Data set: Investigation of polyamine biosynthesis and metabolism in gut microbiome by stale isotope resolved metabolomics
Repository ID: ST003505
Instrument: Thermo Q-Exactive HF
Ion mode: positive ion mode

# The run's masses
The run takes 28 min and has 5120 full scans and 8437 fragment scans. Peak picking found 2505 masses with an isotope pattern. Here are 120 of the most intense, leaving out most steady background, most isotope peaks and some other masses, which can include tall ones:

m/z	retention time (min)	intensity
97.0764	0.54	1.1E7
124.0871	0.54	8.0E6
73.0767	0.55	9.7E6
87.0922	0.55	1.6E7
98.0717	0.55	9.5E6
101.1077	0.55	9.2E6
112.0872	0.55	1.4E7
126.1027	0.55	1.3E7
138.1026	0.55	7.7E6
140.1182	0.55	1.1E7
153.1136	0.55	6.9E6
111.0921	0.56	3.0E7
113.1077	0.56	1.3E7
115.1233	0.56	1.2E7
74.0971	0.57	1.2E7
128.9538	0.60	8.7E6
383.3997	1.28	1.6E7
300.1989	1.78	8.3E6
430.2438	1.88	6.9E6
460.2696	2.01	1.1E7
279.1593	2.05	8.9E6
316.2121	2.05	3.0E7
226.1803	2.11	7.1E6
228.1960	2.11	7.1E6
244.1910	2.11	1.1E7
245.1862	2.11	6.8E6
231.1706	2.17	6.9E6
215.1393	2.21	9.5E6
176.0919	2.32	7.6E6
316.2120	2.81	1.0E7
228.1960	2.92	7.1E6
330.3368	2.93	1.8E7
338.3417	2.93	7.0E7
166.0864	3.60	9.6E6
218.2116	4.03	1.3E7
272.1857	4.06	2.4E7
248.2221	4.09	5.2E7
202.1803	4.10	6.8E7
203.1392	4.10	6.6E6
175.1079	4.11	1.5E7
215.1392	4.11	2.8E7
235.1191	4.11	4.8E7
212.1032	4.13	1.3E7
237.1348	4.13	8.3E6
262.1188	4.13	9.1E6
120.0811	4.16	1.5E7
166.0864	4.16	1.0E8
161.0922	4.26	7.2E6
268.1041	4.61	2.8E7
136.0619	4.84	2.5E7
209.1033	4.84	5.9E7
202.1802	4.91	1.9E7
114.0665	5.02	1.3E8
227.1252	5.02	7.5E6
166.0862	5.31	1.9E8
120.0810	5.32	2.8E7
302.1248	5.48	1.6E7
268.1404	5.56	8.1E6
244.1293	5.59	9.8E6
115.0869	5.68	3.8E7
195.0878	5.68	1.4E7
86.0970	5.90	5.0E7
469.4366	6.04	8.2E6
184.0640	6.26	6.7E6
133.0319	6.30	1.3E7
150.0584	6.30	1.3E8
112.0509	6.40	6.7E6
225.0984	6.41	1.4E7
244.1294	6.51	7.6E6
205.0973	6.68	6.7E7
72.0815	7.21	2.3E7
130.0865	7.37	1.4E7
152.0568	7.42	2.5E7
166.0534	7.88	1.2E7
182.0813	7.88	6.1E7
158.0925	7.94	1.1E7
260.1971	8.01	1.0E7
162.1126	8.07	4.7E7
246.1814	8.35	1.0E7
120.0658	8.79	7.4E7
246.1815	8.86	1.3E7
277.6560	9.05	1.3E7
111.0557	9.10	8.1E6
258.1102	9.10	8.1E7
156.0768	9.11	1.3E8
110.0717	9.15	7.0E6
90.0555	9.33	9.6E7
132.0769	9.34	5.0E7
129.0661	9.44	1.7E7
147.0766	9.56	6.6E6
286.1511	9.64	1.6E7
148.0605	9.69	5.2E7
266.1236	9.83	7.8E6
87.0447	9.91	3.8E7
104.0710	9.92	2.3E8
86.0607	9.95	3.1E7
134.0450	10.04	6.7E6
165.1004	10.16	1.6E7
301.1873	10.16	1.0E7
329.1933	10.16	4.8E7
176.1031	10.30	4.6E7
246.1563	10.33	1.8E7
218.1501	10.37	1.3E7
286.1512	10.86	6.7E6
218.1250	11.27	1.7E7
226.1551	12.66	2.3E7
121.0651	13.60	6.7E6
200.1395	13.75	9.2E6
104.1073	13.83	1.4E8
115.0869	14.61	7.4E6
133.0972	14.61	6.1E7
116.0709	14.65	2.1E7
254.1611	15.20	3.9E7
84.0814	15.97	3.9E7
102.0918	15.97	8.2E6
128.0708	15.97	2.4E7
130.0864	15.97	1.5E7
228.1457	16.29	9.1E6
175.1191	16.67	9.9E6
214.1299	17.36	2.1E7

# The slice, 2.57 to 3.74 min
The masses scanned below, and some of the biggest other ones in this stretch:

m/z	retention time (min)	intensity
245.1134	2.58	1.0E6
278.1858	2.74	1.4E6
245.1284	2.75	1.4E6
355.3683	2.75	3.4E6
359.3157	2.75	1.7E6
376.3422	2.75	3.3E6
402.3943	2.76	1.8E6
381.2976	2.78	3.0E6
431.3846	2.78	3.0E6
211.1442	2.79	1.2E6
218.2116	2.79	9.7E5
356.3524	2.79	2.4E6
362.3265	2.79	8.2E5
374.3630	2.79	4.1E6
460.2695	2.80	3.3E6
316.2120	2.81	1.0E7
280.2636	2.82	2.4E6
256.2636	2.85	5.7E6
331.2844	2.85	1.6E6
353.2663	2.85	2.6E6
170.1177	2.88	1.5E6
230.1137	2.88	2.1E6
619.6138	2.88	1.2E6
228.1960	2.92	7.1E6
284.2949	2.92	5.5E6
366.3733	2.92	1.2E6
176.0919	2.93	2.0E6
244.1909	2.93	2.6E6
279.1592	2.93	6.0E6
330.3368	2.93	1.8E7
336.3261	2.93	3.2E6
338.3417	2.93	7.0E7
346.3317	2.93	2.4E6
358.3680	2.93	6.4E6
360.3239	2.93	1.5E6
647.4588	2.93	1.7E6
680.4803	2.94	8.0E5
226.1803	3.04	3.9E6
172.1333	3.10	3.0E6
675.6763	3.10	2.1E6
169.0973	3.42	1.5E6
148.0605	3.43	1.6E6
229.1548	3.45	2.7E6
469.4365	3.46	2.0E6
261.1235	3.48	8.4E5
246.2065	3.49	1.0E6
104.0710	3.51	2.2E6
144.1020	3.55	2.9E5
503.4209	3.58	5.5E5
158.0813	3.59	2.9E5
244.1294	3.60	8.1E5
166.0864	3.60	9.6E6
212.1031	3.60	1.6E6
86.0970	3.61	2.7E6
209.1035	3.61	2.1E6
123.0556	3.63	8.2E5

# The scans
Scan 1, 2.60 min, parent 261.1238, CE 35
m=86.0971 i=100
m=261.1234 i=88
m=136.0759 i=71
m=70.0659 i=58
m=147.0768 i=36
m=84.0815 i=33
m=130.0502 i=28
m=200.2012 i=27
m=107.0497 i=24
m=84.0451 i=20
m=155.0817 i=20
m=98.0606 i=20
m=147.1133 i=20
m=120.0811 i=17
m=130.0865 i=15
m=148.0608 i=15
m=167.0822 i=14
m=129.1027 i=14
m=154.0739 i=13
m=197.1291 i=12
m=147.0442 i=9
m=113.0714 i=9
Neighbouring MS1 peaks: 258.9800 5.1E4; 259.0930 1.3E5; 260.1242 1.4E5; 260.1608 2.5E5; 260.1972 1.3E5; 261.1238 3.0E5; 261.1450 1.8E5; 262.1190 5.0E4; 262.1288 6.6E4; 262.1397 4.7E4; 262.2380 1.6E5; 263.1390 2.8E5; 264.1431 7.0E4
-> Tentatively cyclo(tyrosyl-prolyl), O=C1NC(Cc2ccc(O)cc2)C(=O)N2CCCC12 or a related isomer (C14H16N2O3, [M+H]+). Estimated probability 0.65. Likely class: Carboxylic acids and derivatives.
Peaks:
  70.0659 C4H8N+ (C10H9NO3 lost)
  84.0451 C4H6NO+ (C10H11NO2 lost)
  84.0815 C5H10N+ (C9H7NO3 lost)
  86.0971 C5H12N+ (C9H5NO3 lost)
  98.0606 C5H8NO+ (C9H9NO2 lost)
  107.0497 C7H7O+ (C7H10N2O2 lost)
  113.0714 C5H9N2O+ (C9H8O2 lost)
  120.0811 C8H10N+ (C6H7NO3 lost)
  129.1027 C6H13N2O+ (C8H4O2 lost)
  130.0502 C5H8NO3+ (C9H9N lost)
  130.0865 C6H12NO2+ (C8H5NO lost)
  136.0759 C8H10NO+ (C6H7NO2 lost)
  147.0442 C9H7O2+ (C5H10N2O lost)
  147.0768 C5H11N2O3+ (C9H6 lost)
  154.0739 C7H10N2O2+•
  155.0817 C7H11N2O2+ (C7H6O lost)
  167.0822 C8H11N2O2+ (C6H6O lost)
  261.1234 precursor

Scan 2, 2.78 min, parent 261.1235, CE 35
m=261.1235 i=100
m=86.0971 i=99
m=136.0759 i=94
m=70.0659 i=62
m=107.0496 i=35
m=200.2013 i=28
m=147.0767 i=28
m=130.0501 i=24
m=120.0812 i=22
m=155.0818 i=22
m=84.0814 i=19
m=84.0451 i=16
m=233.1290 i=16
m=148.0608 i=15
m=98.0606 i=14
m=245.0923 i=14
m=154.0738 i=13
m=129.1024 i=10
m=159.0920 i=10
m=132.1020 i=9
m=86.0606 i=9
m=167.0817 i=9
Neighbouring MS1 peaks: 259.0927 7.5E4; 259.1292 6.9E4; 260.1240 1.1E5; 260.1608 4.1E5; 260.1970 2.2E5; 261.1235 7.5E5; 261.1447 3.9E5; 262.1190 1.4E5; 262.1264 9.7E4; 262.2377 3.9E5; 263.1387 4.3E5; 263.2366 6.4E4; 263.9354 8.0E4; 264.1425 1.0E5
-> The ion is C14H17N2O3+. Estimated probability 1.00. Likely class: Carboxylic acids and derivatives.
Peaks:
  70.0659 C4H8N+ (C10H9NO3 lost)
  84.0451 C4H6NO+ (C10H11NO2 lost)
  84.0814 C5H10N+ (C9H7NO3 lost)
  86.0606 C4H8NO+ (C10H9NO2 lost)
  86.0971 C5H12N+ (C9H5NO3 lost)
  98.0606 C5H8NO+ (C9H9NO2 lost)
  107.0496 C7H7O+ (C7H10N2O2 lost)
  120.0812 C8H10N+ (C6H7NO3 lost)
  129.1024 C6H13N2O+ (C8H4O2 lost)
  130.0501 C5H8NO3+ (C9H9N lost)
  136.0759 C8H10NO+ (C6H7NO2 lost)
  147.0767 C5H11N2O3+ (C9H6 lost)
  154.0738 C7H10N2O2+•
  155.0818 C7H11N2O2+ (C7H6O lost)
  159.0920 C10H11N2+ (C4H6O3 lost)
  167.0817 C8H11N2O2+ (C6H6O lost)
  233.1290 C13H17N2O2+ (CO lost)
  245.0923 C13H13N2O3+ (CH4 lost)
  261.1235 precursor

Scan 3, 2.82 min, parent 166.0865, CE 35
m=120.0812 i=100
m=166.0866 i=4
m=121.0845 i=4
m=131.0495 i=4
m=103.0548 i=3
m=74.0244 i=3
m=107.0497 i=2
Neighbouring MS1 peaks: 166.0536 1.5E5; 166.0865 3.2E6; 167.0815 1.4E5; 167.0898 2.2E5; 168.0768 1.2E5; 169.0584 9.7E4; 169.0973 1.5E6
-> The ion is C9H12NO2+. Estimated probability 1.00. Likely class: Carboxylic acids and derivatives.
Peaks:
  120.0812 C8H10N+ (CH2O2 lost)
  166.0866 precursor

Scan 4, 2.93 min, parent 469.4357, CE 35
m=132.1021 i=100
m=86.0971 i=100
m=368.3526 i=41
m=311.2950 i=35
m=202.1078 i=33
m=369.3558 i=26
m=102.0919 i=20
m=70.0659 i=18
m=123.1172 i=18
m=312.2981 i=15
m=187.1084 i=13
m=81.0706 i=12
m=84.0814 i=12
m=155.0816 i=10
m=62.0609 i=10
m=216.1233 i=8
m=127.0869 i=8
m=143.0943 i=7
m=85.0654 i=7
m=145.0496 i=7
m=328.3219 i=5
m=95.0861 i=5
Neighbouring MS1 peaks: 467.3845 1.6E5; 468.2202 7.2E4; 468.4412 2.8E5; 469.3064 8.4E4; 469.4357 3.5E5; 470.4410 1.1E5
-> Best ion formula, uncertain: C28H57N2O3+. A better scan would help confirm this. Estimated probability 0.83.
Peaks:
  62.0609 C2H8NO+
  70.0659 C4H8N+
  81.0706 C6H9+
  84.0814 C5H10N+
  85.0654 C5H9O+
  86.0971 C5H12N+
  95.0861 C7H11+
  102.0919 C5H12NO+
  123.1172 C9H15+
  127.0869 C6H11N2O+
  132.1021 C6H14NO2+
  155.0816 C7H11N2O2+
  187.1084 C8H15N2O3+
  311.2950 C20H39O2+ (C8H18N2O lost)
  328.3219 C20H42NO2+ (C8H15NO lost)
  368.3526 C23H46NO2+ (C5H11NO lost)

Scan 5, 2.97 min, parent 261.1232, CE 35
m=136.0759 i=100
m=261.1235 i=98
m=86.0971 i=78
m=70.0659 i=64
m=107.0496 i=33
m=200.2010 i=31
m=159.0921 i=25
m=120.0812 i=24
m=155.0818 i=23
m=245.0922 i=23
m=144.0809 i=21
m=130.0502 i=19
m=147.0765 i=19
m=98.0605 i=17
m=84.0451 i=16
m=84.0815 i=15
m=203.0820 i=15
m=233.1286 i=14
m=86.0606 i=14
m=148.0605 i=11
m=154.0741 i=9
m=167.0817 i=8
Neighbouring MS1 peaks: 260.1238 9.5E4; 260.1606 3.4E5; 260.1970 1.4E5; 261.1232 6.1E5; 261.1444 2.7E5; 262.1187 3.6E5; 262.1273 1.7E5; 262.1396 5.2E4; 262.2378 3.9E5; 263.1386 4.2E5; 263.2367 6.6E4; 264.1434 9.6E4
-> Tentatively cyclo(tyrosyl-prolyl), O=C1NC(Cc2ccc(O)cc2)C(=O)N2CCCC12 or a related isomer (C14H16N2O3, [M+H]+). Estimated probability 0.65. Likely class: Carboxylic acids and derivatives.
Peaks:
  70.0659 C4H8N+ (C10H9NO3 lost)
  84.0451 C4H6NO+ (C10H11NO2 lost)
  84.0815 C5H10N+ (C9H7NO3 lost)
  86.0606 C4H8NO+ (C10H9NO2 lost)
  86.0971 C5H12N+ (C9H5NO3 lost)
  98.0605 C5H8NO+ (C9H9NO2 lost)
  107.0496 C7H7O+ (C7H10N2O2 lost)
  120.0812 C8H10N+ (C6H7NO3 lost)
  130.0502 C5H8NO3+ (C9H9N lost)
  136.0759 C8H10NO+ (C6H7NO2 lost)
  144.0809 C10H10N+ (C4H7NO3 lost)
  147.0765 C5H11N2O3+ (C9H6 lost)
  155.0818 C7H11N2O2+ (C7H6O lost)
  159.0921 C10H11N2+ (C4H6O3 lost)
  167.0817 C8H11N2O2+ (C6H6O lost)
  203.0820 C11H11N2O2+ (C3H6O lost)
  233.1286 C13H17N2O2+ (CO lost)
  245.0922 C13H13N2O3+ (CH4 lost)
  261.1235 precursor

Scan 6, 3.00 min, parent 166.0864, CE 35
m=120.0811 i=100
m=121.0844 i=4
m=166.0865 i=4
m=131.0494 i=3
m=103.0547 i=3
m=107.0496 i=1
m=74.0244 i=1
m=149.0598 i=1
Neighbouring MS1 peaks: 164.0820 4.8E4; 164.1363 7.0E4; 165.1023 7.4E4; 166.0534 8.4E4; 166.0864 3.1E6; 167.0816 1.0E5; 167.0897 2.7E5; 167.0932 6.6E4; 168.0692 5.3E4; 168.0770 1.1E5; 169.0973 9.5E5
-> [M+H]+ of Phenylalanine (C9H11NO2); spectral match. NC(Cc1ccccc1)C(=O)O. Compound class: Organic acids and derivatives > Carboxylic acids and derivatives.
Peaks:
  103.0547 C8H7+ (CH5NO2 lost)
  107.0496 C7H7O+ (C2H5NO lost)
  120.0811 C8H10N+ (CH2O2 lost)
  131.0494 C9H7O+ (H2O + NH3 lost)
  149.0598 C9H9O2+ (NH3 lost)
  166.0865 precursor

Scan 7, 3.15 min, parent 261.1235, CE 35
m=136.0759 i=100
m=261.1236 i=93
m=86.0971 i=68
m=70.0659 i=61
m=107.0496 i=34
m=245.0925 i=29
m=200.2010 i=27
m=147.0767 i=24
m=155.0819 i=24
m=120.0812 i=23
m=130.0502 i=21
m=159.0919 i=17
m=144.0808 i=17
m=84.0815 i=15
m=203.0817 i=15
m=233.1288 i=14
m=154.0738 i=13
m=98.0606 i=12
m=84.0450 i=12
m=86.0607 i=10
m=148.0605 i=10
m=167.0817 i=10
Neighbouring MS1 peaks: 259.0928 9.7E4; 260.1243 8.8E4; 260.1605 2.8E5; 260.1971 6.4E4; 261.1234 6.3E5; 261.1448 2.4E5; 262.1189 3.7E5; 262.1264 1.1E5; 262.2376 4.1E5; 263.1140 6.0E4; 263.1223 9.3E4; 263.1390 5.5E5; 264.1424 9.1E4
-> The ion is C14H17N2O3+. Estimated probability 0.98. Likely class: Carboxylic acids and derivatives. A better scan would help confirm this.
Peaks:
  70.0659 C4H8N+ (C10H9NO3 lost)
  84.0450 C4H6NO+ (C10H11NO2 lost)
  84.0815 C5H10N+ (C9H7NO3 lost)
  86.0607 C4H8NO+ (C10H9NO2 lost)
  86.0971 C5H12N+ (C9H5NO3 lost)
  98.0606 C5H8NO+ (C9H9NO2 lost)
  107.0496 C7H7O+ (C7H10N2O2 lost)
  120.0812 C8H10N+ (C6H7NO3 lost)
  130.0502 C5H8NO3+ (C9H9N lost)
  136.0759 C8H10NO+ (C6H7NO2 lost)
  144.0808 C10H10N+ (C4H7NO3 lost)
  147.0767 C5H11N2O3+ (C9H6 lost)
  154.0738 C7H10N2O2+•
  155.0819 C7H11N2O2+ (C7H6O lost)
  159.0919 C10H11N2+ (C4H6O3 lost)
  167.0817 C8H11N2O2+ (C6H6O lost)
  203.0817 C11H11N2O2+ (C3H6O lost)
  233.1288 C13H17N2O2+ (CO lost)
  245.0925 C13H13N2O3+ (CH4 lost)
  261.1236 precursor

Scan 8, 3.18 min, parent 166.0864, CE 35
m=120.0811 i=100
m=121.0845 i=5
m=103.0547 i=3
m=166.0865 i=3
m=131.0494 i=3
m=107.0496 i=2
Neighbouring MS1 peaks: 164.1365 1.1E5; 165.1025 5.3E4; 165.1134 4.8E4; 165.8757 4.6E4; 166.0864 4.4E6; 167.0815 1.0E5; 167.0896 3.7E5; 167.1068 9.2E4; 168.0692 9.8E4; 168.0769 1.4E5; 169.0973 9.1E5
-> The ion is C9H12NO2+. Estimated probability 1.00. Likely class: Carboxylic acids and derivatives. Possibly formed in the source.
Peaks:
  120.0811 C8H10N+ (CH2O2 lost)
  166.0865 precursor

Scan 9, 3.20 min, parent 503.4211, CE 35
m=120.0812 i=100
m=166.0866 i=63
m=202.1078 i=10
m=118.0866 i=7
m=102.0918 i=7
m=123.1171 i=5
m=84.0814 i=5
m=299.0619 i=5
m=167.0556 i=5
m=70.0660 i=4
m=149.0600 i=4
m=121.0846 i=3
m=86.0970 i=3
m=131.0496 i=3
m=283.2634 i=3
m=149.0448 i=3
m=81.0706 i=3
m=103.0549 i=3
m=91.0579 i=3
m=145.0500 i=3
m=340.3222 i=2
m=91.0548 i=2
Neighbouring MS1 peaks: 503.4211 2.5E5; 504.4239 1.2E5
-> C31H55N2O3+; most likely C31H51NO3 as [M+NH4]+. No structure assigned. Estimated probability 0.90.
Peaks:
  70.0660 C4H8N+
  84.0814 C5H10N+
  102.0918 C5H12NO+
  118.0866 C5H12NO2+
  120.0812 C8H10N+
  123.1171 C9H15+
  166.0866 C9H12NO2+

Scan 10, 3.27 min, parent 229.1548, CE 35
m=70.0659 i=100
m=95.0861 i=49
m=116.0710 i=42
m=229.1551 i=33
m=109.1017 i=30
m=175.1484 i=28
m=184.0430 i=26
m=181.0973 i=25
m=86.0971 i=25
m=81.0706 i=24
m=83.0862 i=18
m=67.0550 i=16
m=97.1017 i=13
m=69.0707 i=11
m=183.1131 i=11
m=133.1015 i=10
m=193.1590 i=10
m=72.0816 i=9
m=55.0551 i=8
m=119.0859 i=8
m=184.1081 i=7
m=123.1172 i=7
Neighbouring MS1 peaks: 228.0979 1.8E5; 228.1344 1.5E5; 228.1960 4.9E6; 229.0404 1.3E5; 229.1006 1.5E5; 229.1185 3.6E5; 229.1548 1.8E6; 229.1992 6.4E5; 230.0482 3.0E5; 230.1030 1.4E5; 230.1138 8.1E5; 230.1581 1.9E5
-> Best ion formula, uncertain: C11H21N2O3+. Estimated probability 0.89. Likely class: Carboxylic acids and derivatives.
Peaks:
  55.0551 C4H7+ (C7H14N2O3 lost)
  67.0550 C5H7+ (C6H14N2O3 lost)
  69.0707 C5H9+ (C6H12N2O3 lost)
  70.0659 C4H8N+ (C7H13NO3 lost)
  72.0816 C4H10N+ (C7H11NO3 lost)
  81.0706 C6H9+ (C5H12N2O3 lost)
  83.0862 C6H11+ (C5H10N2O3 lost)
  86.0971 C5H12N+ (C6H9NO3 lost)
  95.0861 C7H11+ (C4H10N2O3 lost)
  97.1017 C7H13+ (C4H8N2O3 lost)
  109.1017 C8H13+ (C3H8N2O3 lost)
  116.0710 C5H10NO2+ (C6H11NO lost)
  119.0859 C9H11+
  123.1172 C9H15+ (C2H6N2O3 lost)
  133.1015 C10H13+
  181.0973 C9H13N2O2+
  183.1131 C9H15N2O2+ (C2H6O lost)
  229.1551 precursor

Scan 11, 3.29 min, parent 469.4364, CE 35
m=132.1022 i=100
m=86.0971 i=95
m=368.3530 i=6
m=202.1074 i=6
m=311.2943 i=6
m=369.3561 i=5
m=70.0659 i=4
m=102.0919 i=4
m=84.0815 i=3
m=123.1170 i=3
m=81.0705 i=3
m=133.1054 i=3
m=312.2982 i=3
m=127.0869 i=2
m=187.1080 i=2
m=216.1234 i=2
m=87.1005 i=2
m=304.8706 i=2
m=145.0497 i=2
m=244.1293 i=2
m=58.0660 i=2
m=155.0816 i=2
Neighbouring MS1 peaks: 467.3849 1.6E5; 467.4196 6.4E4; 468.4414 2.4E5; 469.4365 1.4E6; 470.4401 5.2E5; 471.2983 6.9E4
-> Best ion formula, uncertain: C28H57N2O3+. Estimated probability 0.87. Likely class: Carboxylic acids and derivatives.
Peaks:
  86.0971 C5H12N+
  132.1022 C6H14NO2+
  368.3530 C23H46NO2+ (C5H11NO lost)

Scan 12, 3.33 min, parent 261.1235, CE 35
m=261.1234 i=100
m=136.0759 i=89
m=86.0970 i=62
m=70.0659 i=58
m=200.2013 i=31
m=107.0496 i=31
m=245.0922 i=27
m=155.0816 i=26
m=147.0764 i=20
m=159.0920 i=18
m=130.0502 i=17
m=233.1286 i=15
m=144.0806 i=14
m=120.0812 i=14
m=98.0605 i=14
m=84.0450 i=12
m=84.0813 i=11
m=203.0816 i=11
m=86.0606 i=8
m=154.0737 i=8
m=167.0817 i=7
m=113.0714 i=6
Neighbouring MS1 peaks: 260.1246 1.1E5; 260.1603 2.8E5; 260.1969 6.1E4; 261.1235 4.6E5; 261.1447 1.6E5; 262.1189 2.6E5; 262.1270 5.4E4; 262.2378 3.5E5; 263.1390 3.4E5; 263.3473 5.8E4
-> Tentatively cyclo(tyrosyl-prolyl), O=C1NC(Cc2ccc(O)cc2)C(=O)N2CCCC12 or a related isomer (C14H16N2O3, [M+H]+). Estimated probability 0.65. Likely class: Carboxylic acids and derivatives.
Peaks:
  70.0659 C4H8N+ (C10H9NO3 lost)
  84.0450 C4H6NO+ (C10H11NO2 lost)
  84.0813 C5H10N+ (C9H7NO3 lost)
  86.0606 C4H8NO+ (C10H9NO2 lost)
  86.0970 C5H12N+ (C9H5NO3 lost)
  98.0605 C5H8NO+ (C9H9NO2 lost)
  107.0496 C7H7O+ (C7H10N2O2 lost)
  113.0714 C5H9N2O+ (C9H8O2 lost)
  120.0812 C8H10N+ (C6H7NO3 lost)
  130.0502 C5H8NO3+ (C9H9N lost)
  136.0759 C8H10NO+ (C6H7NO2 lost)
  144.0806 C10H10N+ (C4H7NO3 lost)
  147.0764 C5H11N2O3+ (C9H6 lost)
  155.0816 C7H11N2O2+ (C7H6O lost)
  159.0920 C10H11N2+ (C4H6O3 lost)
  167.0817 C8H11N2O2+ (C6H6O lost)
  203.0816 C11H11N2O2+ (C3H6O lost)
  233.1286 C13H17N2O2+ (CO lost)
  245.0922 C13H13N2O3+ (CH4 lost)
  261.1234 precursor

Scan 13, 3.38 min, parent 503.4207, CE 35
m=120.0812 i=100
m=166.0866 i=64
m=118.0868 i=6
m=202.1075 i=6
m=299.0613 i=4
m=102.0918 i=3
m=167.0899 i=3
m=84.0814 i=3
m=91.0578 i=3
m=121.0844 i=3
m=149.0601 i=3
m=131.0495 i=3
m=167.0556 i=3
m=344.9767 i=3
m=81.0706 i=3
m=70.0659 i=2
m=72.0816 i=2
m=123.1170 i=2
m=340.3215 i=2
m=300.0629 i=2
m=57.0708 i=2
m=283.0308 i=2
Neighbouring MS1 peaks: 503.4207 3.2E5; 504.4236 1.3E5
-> C31H55N2O3+; most likely C31H51NO3 as [M+NH4]+. No structure assigned. Estimated probability 0.91. Likely class: Carboxylic acids and derivatives.
Peaks:
  118.0868 C5H12NO2+
  120.0812 C8H10N+
  166.0866 C9H12NO2+

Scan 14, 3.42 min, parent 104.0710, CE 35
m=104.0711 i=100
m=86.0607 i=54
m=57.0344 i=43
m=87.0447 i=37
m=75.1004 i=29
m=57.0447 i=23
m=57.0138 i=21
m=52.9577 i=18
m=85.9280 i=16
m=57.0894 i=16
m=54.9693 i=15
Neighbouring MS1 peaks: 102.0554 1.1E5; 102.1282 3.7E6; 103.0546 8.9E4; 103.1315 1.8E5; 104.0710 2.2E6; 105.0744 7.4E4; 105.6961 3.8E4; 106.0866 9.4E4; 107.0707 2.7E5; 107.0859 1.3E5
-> C4H10NO2+; most likely C4H9NO2 as [M+H]+. No structure assigned.

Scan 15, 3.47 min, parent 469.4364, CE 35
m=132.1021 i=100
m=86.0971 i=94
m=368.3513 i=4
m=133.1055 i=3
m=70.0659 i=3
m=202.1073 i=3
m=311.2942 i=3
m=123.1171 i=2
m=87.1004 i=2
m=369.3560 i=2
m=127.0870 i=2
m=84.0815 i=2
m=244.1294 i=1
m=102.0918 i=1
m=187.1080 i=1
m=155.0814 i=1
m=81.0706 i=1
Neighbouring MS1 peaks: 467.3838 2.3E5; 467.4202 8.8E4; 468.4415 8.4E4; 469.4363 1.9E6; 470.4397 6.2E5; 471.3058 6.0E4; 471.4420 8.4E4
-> Best ion formula, uncertain: C28H57N2O3+. Estimated probability 0.87.
Peaks:
  86.0971 C5H12N+
  132.1021 C6H14NO2+

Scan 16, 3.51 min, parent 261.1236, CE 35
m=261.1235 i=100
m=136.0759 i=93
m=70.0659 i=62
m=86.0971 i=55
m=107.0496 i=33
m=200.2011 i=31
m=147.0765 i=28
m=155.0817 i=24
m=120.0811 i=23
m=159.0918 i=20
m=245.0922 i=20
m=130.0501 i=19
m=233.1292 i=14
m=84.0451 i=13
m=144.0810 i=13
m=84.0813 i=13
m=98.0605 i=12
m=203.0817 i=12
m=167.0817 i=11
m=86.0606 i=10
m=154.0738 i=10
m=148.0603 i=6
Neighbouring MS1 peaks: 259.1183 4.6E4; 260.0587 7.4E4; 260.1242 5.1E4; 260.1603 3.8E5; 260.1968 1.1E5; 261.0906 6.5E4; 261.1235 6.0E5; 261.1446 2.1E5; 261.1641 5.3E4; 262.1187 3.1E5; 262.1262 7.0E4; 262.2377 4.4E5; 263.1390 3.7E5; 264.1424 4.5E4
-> The ion is C14H17N2O3+. Estimated probability 0.98. Likely class: Carboxylic acids and derivatives. A better scan would help confirm this.
Peaks:
  70.0659 C4H8N+ (C10H9NO3 lost)
  84.0451 C4H6NO+ (C10H11NO2 lost)
  84.0813 C5H10N+ (C9H7NO3 lost)
  86.0606 C4H8NO+ (C10H9NO2 lost)
  86.0971 C5H12N+ (C9H5NO3 lost)
  98.0605 C5H8NO+ (C9H9NO2 lost)
  107.0496 C7H7O+ (C7H10N2O2 lost)
  120.0811 C8H10N+ (C6H7NO3 lost)
  130.0501 C5H8NO3+ (C9H9N lost)
  136.0759 C8H10NO+ (C6H7NO2 lost)
  144.0810 C10H10N+ (C4H7NO3 lost)
  147.0765 C5H11N2O3+ (C9H6 lost)
  154.0738 C7H10N2O2+•
  155.0817 C7H11N2O2+ (C7H6O lost)
  159.0918 C10H11N2+ (C4H6O3 lost)
  167.0817 C8H11N2O2+ (C6H6O lost)
  203.0817 C11H11N2O2+ (C3H6O lost)
  233.1292 C13H17N2O2+ (CO lost)
  245.0922 C13H13N2O3+ (CH4 lost)
  261.1235 precursor

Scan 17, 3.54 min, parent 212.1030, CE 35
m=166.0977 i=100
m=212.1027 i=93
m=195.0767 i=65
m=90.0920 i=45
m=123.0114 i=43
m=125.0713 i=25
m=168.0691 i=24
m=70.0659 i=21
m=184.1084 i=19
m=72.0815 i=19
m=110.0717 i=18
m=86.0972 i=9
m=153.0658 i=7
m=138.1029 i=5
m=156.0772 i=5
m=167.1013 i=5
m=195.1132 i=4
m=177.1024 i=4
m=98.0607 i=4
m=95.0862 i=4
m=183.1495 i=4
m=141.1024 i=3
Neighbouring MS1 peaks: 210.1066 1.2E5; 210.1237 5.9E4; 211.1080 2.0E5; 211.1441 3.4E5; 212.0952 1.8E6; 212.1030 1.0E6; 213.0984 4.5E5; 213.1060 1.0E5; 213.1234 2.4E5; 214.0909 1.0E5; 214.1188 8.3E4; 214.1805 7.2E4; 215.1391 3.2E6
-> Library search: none. Candidate ion formulas, none certain: C9H14N3O3+, score 0.98. Top candidate: [M+H]+ of C9H13N3O3. Under C9H14N3O3+: fragments: 195.0767 C9H11N2O3+, 184.1084 C8H14N3O2+, 166.0977 C8H12N3O+, 156.0772 C6H10N3O2+, 153.0658 C7H9N2O2+, 138.1029 C7H12N3+, 125.0713 C6H9N2O+, 110.0717 C5H8N3+, 86.0972 C5H12N+, 72.0815 C4H10N+, 70.0659 C4H8N+. Mass differences fit NH3 to 195.0767, CH2O2 to 166.0977. The spectrum may be mixed.

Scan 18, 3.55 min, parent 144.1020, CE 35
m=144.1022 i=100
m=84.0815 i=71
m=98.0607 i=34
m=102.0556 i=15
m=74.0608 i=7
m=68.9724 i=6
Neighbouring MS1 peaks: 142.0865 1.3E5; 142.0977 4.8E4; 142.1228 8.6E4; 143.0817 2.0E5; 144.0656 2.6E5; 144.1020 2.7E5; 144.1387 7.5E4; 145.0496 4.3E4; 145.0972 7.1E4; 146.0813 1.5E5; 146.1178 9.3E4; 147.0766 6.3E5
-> The ion is C7H14NO2+. Estimated probability 1.00.
Peaks:
  74.0608 C3H8NO+ (C4H6O lost)
  84.0815 C5H10N+ (C2H4O2 lost)
  98.0607 C5H8NO+ (C2H6O lost)
  102.0556 C4H8NO2+ (C3H6 lost)
  144.1022 precursor

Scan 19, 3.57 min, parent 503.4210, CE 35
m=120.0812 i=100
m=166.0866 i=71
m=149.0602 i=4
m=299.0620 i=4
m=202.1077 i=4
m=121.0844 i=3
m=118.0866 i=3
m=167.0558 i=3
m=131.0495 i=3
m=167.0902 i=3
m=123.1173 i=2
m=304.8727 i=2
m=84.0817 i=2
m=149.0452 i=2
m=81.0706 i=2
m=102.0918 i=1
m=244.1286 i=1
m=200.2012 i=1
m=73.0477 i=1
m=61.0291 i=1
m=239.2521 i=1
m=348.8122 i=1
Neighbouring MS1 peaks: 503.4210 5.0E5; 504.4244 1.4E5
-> C31H55N2O3+; most likely C31H51NO3 as [M+NH4]+. No structure assigned. Estimated probability 0.92.
Peaks:
  120.0812 C8H10N+
  149.0602 C9H9O2+
  166.0866 C9H12NO2+

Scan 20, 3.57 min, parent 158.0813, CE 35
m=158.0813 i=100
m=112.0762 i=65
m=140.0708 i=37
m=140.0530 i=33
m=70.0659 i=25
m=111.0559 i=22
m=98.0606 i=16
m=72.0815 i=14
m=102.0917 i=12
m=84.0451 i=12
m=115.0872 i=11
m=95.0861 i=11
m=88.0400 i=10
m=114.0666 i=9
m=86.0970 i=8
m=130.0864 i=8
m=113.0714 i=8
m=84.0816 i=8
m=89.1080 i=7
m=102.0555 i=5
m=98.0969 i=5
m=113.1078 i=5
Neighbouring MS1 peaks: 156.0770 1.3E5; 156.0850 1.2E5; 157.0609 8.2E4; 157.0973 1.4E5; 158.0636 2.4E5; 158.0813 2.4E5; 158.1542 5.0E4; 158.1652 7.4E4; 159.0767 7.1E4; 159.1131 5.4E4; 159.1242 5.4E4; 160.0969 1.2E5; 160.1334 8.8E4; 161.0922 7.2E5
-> C7H12NO3+; most likely C7H11NO3 as [M+H]+. No structure assigned. Estimated probability 0.91. Likely class: Carboxylic acids and derivatives.
Candidates for C7H11NO3 [M+H]+, with the chance of each:
  0.48 N-acetylproline, CC(=O)N1CCCC1C(=O)O
  0.52 other
Peaks:
  70.0659 C4H8N+ (C3H4O3 lost)
  72.0815 C4H10N+ (C3H2O3 lost)
  84.0451 C4H6NO+ (C3H6O2 lost)
  84.0816 C5H10N+ (C2H2O3 lost)
  86.0970 C5H12N+ (C2O3 lost)
  88.0400 C3H6NO2+ (C4H6O lost)
  98.0606 C5H8NO+ (C2H4O2 lost)
  102.0555 C4H8NO2+ (C3H4O lost)
  102.0917 C5H12NO+ (C2O2 lost)
  112.0762 C6H10NO+ (CH2O2 lost)
  130.0864 C6H12NO2+ (CO lost)
  140.0708 C7H10NO2+ (H2O lost)
  158.0813 precursor

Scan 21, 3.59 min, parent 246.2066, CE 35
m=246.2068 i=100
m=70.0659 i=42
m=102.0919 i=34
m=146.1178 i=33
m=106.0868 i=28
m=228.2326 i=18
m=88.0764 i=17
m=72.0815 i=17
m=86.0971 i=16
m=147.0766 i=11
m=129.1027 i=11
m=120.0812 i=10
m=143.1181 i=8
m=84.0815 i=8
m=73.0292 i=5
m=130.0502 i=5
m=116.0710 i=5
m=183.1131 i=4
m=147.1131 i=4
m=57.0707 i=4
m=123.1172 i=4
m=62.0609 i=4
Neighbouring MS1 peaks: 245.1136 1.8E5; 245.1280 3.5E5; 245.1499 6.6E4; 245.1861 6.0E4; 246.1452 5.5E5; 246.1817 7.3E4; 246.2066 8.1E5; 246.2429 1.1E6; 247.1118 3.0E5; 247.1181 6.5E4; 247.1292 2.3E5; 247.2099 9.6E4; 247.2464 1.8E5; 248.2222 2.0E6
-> The ion is C13H28NO3+. Estimated probability 0.98.
Peaks:
  57.0707 C4H9+ (C9H19NO3 lost)
  62.0609 C2H8NO+ (C11H20O2 lost)
  70.0659 C4H8N+ (C9H20O3 lost)
  72.0815 C4H10N+ (C9H18O3 lost)
  73.0292 C3H5O2+ (C10H23NO lost)
  84.0815 C5H10N+ (C8H18O3 lost)
  86.0971 C5H12N+ (C8H16O3 lost)
  88.0764 C4H10NO+ (C9H18O2 lost)
  102.0919 C5H12NO+ (C8H16O2 lost)
  106.0868 C4H12NO2+ (C9H16O lost)
  116.0710 C5H10NO2+ (C8H18O lost)
  120.0812 C8H10N+
  123.1172 C9H15+
  146.1178 C7H16NO2+ (C6H12O lost)
  246.2068 precursor

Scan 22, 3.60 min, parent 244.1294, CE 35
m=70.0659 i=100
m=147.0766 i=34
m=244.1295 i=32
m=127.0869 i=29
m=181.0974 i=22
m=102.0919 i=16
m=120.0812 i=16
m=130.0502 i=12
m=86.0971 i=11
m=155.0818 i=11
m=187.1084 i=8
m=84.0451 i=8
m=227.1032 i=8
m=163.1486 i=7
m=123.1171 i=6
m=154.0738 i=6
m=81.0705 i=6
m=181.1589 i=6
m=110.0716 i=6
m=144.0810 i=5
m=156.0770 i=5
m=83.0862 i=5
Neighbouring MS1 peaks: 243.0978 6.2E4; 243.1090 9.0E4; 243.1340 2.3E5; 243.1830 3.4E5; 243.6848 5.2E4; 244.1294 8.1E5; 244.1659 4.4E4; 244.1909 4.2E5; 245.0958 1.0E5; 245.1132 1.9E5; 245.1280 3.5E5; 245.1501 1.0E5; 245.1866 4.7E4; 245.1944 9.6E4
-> Likely Pro-Gln, NC(=O)CCC(NC(=O)C1CCCN1)C(=O)O or a close isomer (C10H17N3O4, [M+H]+). Estimated probability 0.81.
Candidates for C10H17N3O4 [M+H]+, with the chance of each:
  0.19 Pro-Gln, NC(=O)CCC(NC(=O)C1CCCN1)C(=O)O
  0.81 other
Peaks:
  70.0659 C4H8N+ (C6H10N2O4 lost)
  81.0705 C6H9+ (C4H9N3O4 lost)
  83.0862 C6H11+ (C4H7N3O4 lost)
  84.0451 C4H6NO+ (C6H12N2O3 lost)
  86.0971 C5H12N+ (C5H6N2O4 lost)
  102.0919 C5H12NO+ (C5H6N2O3 lost)
  110.0716 C5H8N3+ (C5H10O4 lost)
  120.0812 C8H10N+ (C2H8N2O4 lost)
  123.1171 C9H15+ (CH3N3O4 lost)
  127.0869 C6H11N2O+ (C4H7NO3 lost)
  130.0502 C5H8NO3+ (C5H10N2O lost)
  147.0766 C5H11N2O3+ (C5H7NO lost)
  155.0818 C7H11N2O2+ (C3H7NO2 lost)
  156.0770 C6H10N3O2+ (C4H8O2 lost)
  181.0974 C9H13N2O2+ (CH5NO2 lost)
  187.1084 C8H15N2O3+ (C2H3NO lost)
  227.1032 C10H15N2O4+ (NH3 lost)
  244.1295 precursor

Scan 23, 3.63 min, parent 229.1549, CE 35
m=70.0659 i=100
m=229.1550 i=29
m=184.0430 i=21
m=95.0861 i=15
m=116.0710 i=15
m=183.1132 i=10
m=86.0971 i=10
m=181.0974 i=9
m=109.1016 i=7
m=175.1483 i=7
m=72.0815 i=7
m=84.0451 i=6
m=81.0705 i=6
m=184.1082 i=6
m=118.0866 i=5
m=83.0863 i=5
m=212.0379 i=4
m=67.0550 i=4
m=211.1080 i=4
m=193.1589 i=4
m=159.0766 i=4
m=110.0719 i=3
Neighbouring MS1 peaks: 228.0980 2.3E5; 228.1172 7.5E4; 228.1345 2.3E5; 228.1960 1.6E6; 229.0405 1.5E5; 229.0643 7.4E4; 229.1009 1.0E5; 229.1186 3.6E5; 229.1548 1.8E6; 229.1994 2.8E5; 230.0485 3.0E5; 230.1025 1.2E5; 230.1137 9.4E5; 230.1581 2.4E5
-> C11H21N2O3+; most likely C11H20N2O3 as [M+H]+. No structure assigned. Estimated probability 0.99.
Peaks:
  70.0659 C4H8N+ (C7H13NO3 lost)
  72.0815 C4H10N+ (C7H11NO3 lost)
  81.0705 C6H9+ (C5H12N2O3 lost)
  83.0863 C6H11+ (C5H10N2O3 lost)
  84.0451 C4H6NO+ (C7H15NO2 lost)
  86.0971 C5H12N+ (C6H9NO3 lost)
  95.0861 C7H11+ (C4H10N2O3 lost)
  109.1016 C8H13+ (C3H8N2O3 lost)
  116.0710 C5H10NO2+ (C6H11NO lost)
  118.0866 C5H12NO2+ (C6H9NO lost)
  181.0974 C9H13N2O2+
  183.1132 C9H15N2O2+ (C2H6O lost)
  229.1550 precursor

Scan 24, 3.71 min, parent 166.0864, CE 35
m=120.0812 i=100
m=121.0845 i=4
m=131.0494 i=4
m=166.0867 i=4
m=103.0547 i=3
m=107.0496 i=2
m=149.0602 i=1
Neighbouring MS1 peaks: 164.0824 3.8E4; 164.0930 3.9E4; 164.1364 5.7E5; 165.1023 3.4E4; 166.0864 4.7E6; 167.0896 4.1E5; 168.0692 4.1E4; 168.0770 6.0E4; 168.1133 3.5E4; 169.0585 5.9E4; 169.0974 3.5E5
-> C9H11NO2, seen as [M+H]+. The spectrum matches Phenylalanine, NC(Cc1ccccc1)C(=O)O (MSI level 2).
Peaks:
  103.0547 C8H7+ (CH5NO2 lost)
  107.0496 C7H7O+ (C2H5NO lost)
  120.0812 C8H10N+ (CH2O2 lost)
  131.0494 C9H7O+ (H2O + NH3 lost)
  149.0602 C9H9O2+ (NH3 lost)
  166.0867 precursor

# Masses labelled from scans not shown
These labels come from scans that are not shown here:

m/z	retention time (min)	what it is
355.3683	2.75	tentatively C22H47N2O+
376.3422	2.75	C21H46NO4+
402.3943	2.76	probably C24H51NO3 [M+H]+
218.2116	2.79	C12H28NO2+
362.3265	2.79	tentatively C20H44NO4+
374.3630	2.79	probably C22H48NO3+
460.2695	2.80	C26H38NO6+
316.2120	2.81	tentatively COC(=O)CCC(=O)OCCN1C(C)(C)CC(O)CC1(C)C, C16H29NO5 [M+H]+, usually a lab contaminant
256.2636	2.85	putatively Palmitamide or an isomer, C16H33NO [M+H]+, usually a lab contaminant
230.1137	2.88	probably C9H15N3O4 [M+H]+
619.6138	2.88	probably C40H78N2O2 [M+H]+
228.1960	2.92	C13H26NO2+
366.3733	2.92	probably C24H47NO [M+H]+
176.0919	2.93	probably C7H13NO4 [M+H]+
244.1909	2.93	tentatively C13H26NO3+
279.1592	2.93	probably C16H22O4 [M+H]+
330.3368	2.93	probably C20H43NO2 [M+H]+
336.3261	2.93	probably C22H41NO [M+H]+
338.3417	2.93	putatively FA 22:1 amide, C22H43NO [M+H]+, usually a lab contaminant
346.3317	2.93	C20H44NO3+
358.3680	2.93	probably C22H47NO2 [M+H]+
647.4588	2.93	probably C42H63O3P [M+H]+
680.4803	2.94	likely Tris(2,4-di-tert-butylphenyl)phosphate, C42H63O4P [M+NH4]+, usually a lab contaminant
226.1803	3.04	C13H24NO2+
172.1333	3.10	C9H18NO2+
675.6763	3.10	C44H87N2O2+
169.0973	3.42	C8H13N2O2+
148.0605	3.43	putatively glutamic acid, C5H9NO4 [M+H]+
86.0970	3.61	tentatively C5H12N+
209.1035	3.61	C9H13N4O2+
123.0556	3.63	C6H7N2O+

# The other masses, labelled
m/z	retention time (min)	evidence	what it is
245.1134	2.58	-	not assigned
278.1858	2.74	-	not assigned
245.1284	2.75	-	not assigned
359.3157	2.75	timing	probably [M+H]+ of the molecule that gives 376.3422 (C21H42O4)
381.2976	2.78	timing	probably [M+Na]+ of the molecule that gives 376.3422 (C21H42O4)
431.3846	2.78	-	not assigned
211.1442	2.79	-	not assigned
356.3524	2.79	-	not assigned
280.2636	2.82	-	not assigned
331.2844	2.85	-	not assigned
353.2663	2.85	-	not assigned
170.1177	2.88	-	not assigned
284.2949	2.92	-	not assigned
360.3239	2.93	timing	probably [M+Na]+ of the molecule that gives 338.3417 (putatively FA 22:1 amide), usually a lab contaminant
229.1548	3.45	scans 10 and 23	probably C11H20N2O3 [M+H]+
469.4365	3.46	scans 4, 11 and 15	tentatively C28H57N2O3+
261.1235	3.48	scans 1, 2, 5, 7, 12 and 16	tentatively cyclo(tyrosyl-prolyl) or an isomer, C14H16N2O3 [M+H]+
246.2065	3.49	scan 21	C13H28NO3+
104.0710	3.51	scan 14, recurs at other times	probably C4H9NO2 [M+H]+ (perhaps background, or a peak's tail)
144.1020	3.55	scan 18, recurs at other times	C7H14NO2+ (perhaps background, or a peak's tail)
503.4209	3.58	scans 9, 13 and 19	probably C31H51NO3 [M+NH4]+
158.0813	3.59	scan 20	probably C7H11NO3 [M+H]+
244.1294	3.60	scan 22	likely Pro-Gln or an isomer, C10H17N3O4 [M+H]+
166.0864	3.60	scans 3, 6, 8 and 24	putatively Phenylalanine, C9H11NO2 [M+H]+
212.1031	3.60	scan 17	not assigned

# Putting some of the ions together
- At 2.75 min, 3 masses probably come from one molecule, C21H42O4: 376.3422 [M+NH4]+, 359.3157 [M+H]+ and 381.2976 [M+Na]+.
- At 2.93 min, 2 masses probably come from one molecule, putatively FA 22:1 amide (C22H43NO), usually a lab contaminant: 338.3417 [M+H]+ and 360.3239 [M+Na]+.